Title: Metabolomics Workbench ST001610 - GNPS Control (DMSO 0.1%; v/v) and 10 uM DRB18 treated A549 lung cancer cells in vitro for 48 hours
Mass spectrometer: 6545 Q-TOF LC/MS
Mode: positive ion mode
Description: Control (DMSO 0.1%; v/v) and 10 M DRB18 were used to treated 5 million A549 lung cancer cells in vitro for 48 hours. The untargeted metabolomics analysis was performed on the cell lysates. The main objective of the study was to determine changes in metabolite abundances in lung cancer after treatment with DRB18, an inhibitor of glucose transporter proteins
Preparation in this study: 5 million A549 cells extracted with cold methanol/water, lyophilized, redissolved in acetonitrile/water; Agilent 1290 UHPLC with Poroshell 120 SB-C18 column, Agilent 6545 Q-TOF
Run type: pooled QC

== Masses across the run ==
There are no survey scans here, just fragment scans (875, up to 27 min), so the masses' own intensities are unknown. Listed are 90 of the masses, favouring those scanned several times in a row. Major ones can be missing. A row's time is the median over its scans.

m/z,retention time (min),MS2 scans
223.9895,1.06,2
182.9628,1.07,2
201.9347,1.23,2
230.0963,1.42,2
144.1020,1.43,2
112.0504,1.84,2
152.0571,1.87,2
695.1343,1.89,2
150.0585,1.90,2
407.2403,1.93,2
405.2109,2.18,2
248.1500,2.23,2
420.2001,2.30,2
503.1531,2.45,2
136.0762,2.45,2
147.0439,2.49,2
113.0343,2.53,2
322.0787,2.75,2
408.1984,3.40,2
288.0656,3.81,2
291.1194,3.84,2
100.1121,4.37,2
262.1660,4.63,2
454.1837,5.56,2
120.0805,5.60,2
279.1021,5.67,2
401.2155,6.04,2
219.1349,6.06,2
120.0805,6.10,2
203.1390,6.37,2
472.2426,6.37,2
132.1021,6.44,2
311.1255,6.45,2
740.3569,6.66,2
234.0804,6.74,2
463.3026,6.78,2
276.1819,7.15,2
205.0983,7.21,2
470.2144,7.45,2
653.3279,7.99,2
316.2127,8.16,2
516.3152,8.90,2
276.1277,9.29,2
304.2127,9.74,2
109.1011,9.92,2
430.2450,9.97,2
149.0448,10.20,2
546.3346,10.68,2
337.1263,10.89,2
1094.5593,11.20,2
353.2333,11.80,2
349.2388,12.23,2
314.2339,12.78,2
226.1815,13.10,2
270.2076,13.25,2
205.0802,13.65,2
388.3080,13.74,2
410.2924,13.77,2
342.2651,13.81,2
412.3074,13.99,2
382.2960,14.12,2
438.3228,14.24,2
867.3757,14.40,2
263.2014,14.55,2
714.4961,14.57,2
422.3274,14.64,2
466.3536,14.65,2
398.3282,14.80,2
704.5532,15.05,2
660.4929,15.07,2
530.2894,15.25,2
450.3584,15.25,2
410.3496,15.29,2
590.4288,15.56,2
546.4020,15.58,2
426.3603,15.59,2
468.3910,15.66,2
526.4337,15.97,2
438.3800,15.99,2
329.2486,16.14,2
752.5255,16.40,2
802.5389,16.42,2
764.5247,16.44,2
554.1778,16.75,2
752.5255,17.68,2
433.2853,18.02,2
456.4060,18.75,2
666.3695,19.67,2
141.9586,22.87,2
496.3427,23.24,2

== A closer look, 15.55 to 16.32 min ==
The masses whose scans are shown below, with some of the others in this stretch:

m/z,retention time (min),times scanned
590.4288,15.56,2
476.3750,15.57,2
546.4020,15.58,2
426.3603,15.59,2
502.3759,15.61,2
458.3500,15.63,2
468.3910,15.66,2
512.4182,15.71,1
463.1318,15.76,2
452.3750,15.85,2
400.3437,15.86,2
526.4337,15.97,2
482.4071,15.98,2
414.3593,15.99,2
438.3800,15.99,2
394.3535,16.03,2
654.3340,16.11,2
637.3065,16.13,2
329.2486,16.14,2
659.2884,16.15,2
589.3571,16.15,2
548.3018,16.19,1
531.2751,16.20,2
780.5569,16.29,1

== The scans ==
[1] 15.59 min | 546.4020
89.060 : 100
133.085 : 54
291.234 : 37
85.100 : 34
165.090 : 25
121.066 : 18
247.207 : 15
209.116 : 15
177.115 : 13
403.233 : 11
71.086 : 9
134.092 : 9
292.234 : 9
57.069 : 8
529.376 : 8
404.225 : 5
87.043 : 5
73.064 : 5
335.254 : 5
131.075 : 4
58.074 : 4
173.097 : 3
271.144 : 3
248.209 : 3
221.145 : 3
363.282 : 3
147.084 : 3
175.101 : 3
Peaks explained: 291.234 C19H31O2+, 85.100 C6H13+. [M+NH4]+ of C29H52O8; a weak lead is CCCCCCCCCc1ccc(OCCOCCOCCOCCOCCOCCOCCO)cc1 or something close to it. (p = 0.52). Class: Benzene and substituted derivatives.
Ranked candidates for C29H52O8 [M+NH4]+:
- CCCCCCCCCc1ccc(OCCOCCOCCOCCOCCOCCOCCO)cc1: 0.22
- CCCCCCC(C)(C)c1ccc(OCCOCCOCCOCCOCCOCCOCCO)cc1: 0.18
- none of these: 0.60

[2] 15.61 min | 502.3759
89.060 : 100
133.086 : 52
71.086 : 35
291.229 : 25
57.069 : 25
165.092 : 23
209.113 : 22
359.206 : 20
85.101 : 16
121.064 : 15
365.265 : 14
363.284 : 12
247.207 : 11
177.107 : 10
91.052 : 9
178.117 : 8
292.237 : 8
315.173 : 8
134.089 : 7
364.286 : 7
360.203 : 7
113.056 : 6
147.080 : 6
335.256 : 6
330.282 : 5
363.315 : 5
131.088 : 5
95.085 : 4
Fragment formulas: 71.086 C5H11+, 57.069 C4H9+. [M+NH4]+ of C27H48O7; a weak lead is CCCCCCCCCc1ccc(OCCOCCOCCOCCOCCOCCO)cc1 or something close to it. (p = 0.52).
Ranked candidates for C27H48O7 [M+NH4]+:
- CCCCCCCCCc1ccc(OCCOCCOCCOCCOCCOCCO)cc1: 0.41
- CCCCCCC(C)(C)c1ccc(OCCOCCOCCOCCOCCOCCO)cc1: 0.15
- CCCCCCCCCc1ccccc1OCCOCCOCCOCCOCCOCCO: 0.05
- none of these: 0.39

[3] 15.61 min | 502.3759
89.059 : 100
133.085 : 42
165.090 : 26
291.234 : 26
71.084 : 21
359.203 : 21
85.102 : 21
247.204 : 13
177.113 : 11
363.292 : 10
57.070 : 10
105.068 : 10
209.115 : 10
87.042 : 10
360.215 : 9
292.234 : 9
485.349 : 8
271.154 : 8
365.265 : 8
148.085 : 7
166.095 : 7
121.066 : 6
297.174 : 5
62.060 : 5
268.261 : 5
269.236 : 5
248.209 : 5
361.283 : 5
Assigned ions: 165.090 C10H13O2+, 85.102 C6H13+, 71.084 C5H11+. [M+NH4]+ of C27H48O7; a weak lead is CCCCCCCCCc1ccc(OCCOCCOCCOCCOCCOCCO)cc1 or something close to it. (p = 0.52).
Ranked candidates for C27H48O7 [M+NH4]+:
- CCCCCCCCCc1ccc(OCCOCCOCCOCCOCCOCCO)cc1: 0.41
- CCCCCCC(C)(C)c1ccc(OCCOCCOCCOCCOCCOCCO)cc1: 0.15
- CCCCCCCCCc1ccccc1OCCOCCOCCOCCOCCOCCO: 0.05
- none of these: 0.39

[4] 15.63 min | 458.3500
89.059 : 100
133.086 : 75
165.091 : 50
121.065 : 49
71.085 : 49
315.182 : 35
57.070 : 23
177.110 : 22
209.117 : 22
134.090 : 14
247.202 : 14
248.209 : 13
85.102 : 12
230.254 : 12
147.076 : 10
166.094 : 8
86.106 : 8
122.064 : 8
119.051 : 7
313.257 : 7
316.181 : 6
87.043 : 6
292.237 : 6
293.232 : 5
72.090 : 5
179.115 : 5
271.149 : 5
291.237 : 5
Fragments: 315.182 C16H27O6+, 209.117 C12H17O3+, 165.091 C10H13O2+, 121.065 C8H9O+, 71.085 C5H11+, 57.070 C4H9+. [M+NH4]+ of C25H44O6; a weak lead is CCCCCCCCCc1ccc(OCCOCCOCCOCCOCCO)cc1 or something close to it. (p = 0.51).
Ranked candidates for C25H44O6 [M+NH4]+:
- CCCCCCCCCc1ccc(OCCOCCOCCOCCOCCO)cc1: 0.17
- CCCCCCC(C)(C)c1ccc(OCCOCCOCCOCCOCCO)cc1: 0.13
- none of these: 0.70

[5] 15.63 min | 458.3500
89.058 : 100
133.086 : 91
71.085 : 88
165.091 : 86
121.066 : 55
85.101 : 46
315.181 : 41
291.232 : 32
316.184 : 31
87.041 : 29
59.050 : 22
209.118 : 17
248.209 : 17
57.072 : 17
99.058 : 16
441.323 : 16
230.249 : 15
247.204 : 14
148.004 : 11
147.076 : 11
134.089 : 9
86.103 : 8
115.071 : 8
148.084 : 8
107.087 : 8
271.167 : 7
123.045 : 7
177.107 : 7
Neutral losses: NH3 to 441.323. Assigned product ions: 165.091 C10H13O2+, 121.066 C8H9O+, 71.085 C5H11+. The ion is C25H48NO6+. (p = 1.00) Class: Benzene and substituted derivatives.

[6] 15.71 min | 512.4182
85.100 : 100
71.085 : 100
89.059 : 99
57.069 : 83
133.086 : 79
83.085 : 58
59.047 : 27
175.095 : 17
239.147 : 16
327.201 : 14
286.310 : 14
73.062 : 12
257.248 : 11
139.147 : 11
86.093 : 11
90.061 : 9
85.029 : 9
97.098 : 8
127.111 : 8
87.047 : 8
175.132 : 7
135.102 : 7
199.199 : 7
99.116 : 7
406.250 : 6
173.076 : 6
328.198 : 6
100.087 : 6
Fragment formulas: 89.059 C4H9O2+, 85.100 C6H13+, 71.085 C5H11+. [M+NH4]+ of C26H54O8; a weak lead is Dodecylheptaglycol, CCCCCCCCCCCCOCCOCCOCCOCCOCCOCCOCCO or something close to it. (p = 0.50) Class: Organooxygen compounds.

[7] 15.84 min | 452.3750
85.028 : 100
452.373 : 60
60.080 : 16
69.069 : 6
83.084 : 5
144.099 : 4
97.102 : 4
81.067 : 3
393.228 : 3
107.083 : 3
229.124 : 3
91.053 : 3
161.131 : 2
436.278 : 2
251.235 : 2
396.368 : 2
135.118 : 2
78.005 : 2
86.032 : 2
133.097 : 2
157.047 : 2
The ion is C27H50NO4+. A better scan would help confirm this. (p = 0.97)

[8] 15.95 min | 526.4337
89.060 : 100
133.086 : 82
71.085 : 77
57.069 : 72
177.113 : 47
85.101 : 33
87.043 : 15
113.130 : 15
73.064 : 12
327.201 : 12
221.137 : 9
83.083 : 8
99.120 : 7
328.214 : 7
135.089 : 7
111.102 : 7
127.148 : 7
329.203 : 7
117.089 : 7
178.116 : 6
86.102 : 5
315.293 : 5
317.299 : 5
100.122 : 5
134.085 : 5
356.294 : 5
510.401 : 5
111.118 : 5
Fragment formulas: 71.085 C5H11+, 57.069 C4H9+. [M+NH4]+ of C27H56O8; a weak lead is CCCCCCCCCCCCCOCCOCCOCCOCCOCCOCCOCCO or something close to it. (p = 0.66)

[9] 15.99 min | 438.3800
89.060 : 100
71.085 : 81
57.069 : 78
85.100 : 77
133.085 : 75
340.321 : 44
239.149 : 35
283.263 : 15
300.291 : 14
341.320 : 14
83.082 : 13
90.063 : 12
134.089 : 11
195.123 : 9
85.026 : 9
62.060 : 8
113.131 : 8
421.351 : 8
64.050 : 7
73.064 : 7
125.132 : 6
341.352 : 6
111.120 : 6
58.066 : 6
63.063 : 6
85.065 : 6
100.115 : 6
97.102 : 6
Tentative composition C23H52NO6+. (p = 0.87)

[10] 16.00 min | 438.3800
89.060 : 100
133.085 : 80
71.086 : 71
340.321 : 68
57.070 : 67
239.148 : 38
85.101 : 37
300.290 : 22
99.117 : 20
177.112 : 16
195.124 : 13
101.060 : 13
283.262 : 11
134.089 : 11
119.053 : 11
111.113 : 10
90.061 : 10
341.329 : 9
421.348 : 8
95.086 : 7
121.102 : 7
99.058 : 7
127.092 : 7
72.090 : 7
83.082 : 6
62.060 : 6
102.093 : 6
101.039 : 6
Fragment formulas: 340.321 C21H42NO2+, 239.148 C10H23O6+, 99.117 C7H15+, 85.101 C6H13+, 71.086 C5H11+, 57.070 C4H9+. Tentative composition C23H52NO6+. (p = 0.87)

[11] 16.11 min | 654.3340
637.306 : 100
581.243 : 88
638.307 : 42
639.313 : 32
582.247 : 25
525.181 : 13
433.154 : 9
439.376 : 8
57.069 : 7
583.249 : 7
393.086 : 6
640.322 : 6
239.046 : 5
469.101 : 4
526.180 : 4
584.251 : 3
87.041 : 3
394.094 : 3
Neutral losses: NH3 to 637.306. Tentative composition C33H54NO8P2+. The call may need more than this one scan. (p = 0.55)

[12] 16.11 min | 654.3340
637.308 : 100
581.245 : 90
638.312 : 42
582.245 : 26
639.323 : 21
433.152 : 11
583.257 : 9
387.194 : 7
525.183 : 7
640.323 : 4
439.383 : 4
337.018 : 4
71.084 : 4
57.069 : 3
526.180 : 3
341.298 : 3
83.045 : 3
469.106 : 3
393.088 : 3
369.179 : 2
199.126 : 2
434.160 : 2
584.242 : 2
Neutral losses: NH3 to 637.308. Tentative composition C33H54NO8P2+. The call may need more than this one scan. (p = 0.58).
Ranked candidates for C33H50O8P2 [M+NH4]+:
- CC(C)(C)c1ccc(OP2(=O)OCC3(CO2)COP(=O)(Oc2ccc(C(C)(C)C)cc2C(C)(C)C)OC3)c(C(C)(C)C)c1: 0.30
- none of these: 0.70

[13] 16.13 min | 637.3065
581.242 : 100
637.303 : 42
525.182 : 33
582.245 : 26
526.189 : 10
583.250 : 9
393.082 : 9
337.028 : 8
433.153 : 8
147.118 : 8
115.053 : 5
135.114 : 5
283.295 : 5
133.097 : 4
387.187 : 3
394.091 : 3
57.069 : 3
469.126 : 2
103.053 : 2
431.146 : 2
Neutral losses: C4H8 to 581.242. Fragments: 581.242 C29H43O8P2+, 525.182 C25H35O8P2+, 433.153 C19H31O7P2+. Tentative composition C33H51O8P2+. (p = 0.70).
Ranked candidates for C33H50O8P2 [M+H]+:
- CC(C)(C)c1ccc(OP2(=O)OCC3(CO2)COP(=O)(Oc2ccc(C(C)(C)C)cc2C(C)(C)C)OC3)c(C(C)(C)C)c1: 0.48
- none of these: 0.52

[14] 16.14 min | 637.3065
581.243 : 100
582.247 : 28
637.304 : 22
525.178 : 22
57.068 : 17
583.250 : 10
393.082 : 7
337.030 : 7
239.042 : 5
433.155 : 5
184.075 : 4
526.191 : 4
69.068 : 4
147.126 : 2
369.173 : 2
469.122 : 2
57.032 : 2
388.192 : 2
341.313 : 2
Neutral losses: C4H8 to 581.243. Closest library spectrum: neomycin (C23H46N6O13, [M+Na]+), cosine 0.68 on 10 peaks; too weak to name it.

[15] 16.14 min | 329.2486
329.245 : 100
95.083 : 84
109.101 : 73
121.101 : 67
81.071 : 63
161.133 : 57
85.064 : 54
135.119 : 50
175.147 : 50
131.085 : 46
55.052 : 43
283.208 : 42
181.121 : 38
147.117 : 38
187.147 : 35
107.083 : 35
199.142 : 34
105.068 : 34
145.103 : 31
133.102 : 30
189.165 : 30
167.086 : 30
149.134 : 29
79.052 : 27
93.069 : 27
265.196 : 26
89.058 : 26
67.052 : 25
Fragment formulas: 121.101 C9H13+, 109.101 C8H13+, 81.071 C6H9+. The ion is C22H33O2+.

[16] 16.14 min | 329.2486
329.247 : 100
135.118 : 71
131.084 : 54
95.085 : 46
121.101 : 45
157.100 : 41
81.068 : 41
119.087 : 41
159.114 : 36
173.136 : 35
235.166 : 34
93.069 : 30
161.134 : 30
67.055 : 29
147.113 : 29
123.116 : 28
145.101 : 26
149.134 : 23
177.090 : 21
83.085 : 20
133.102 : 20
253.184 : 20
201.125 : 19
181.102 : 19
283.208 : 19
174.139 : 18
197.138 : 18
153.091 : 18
Fragment formulas: 135.118 C10H15+, 131.084 C10H11+, 95.085 C7H11+. The ion is C22H33O2+.

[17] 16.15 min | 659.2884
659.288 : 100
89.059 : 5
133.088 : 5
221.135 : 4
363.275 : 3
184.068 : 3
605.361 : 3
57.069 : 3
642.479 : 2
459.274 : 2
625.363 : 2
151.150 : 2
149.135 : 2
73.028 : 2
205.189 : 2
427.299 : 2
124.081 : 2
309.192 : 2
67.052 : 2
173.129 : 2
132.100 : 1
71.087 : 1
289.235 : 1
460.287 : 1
Fragments with one fitting formula: 89.059 C4H9O2+, 73.028 C3H5O2+, 57.069 C4H9+.

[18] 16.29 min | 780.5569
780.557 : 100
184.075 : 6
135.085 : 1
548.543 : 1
Fragments: 548.543 C36H70NO2+, 184.075 C12H10NO+. Ion C44H79NO8P+, likely [M+H]+ of C44H78NO8P; structure open. (p = 0.90)

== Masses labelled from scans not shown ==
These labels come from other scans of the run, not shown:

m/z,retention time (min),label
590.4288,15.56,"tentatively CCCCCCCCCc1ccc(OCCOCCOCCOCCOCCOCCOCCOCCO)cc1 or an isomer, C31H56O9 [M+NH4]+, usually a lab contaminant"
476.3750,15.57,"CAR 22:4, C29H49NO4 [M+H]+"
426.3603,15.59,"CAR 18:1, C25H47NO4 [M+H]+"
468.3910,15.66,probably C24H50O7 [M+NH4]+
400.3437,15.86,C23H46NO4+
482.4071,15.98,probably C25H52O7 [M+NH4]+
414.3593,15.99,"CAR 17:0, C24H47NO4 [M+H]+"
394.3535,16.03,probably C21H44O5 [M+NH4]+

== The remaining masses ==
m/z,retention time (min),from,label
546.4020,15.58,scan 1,"tentatively CCCCCCCCCc1ccc(OCCOCCOCCOCCOCCOCCOCCO)cc1 or an isomer, C29H52O8 [M+NH4]+, usually a lab contaminant"
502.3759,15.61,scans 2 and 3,"tentatively CCCCCCCCCc1ccc(OCCOCCOCCOCCOCCOCCO)cc1 or an isomer, C27H48O7 [M+NH4]+, usually a lab contaminant"
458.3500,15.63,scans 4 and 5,"tentatively CCCCCCCCCc1ccc(OCCOCCOCCOCCOCCO)cc1 or an isomer, C25H44O6 [M+NH4]+, usually a lab contaminant"
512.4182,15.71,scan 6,"tentatively Dodecylheptaglycol or an isomer, C26H54O8 [M+NH4]+, usually a lab contaminant"
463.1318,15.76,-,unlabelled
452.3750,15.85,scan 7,probably C27H50NO4+
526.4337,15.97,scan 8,"tentatively CCCCCCCCCCCCCOCCOCCOCCOCCOCCOCCOCCO or an isomer, C27H56O8 [M+NH4]+, usually a lab contaminant"
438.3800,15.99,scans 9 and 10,tentatively C23H52NO6+
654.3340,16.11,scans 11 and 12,tentatively C33H54NO8P2+
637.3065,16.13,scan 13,tentatively C33H51O8P2+
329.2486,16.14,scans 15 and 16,probably C22H33O2+
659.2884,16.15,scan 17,unlabelled
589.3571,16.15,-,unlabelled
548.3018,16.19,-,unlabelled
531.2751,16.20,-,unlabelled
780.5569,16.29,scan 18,probably C44H78NO8P [M+H]+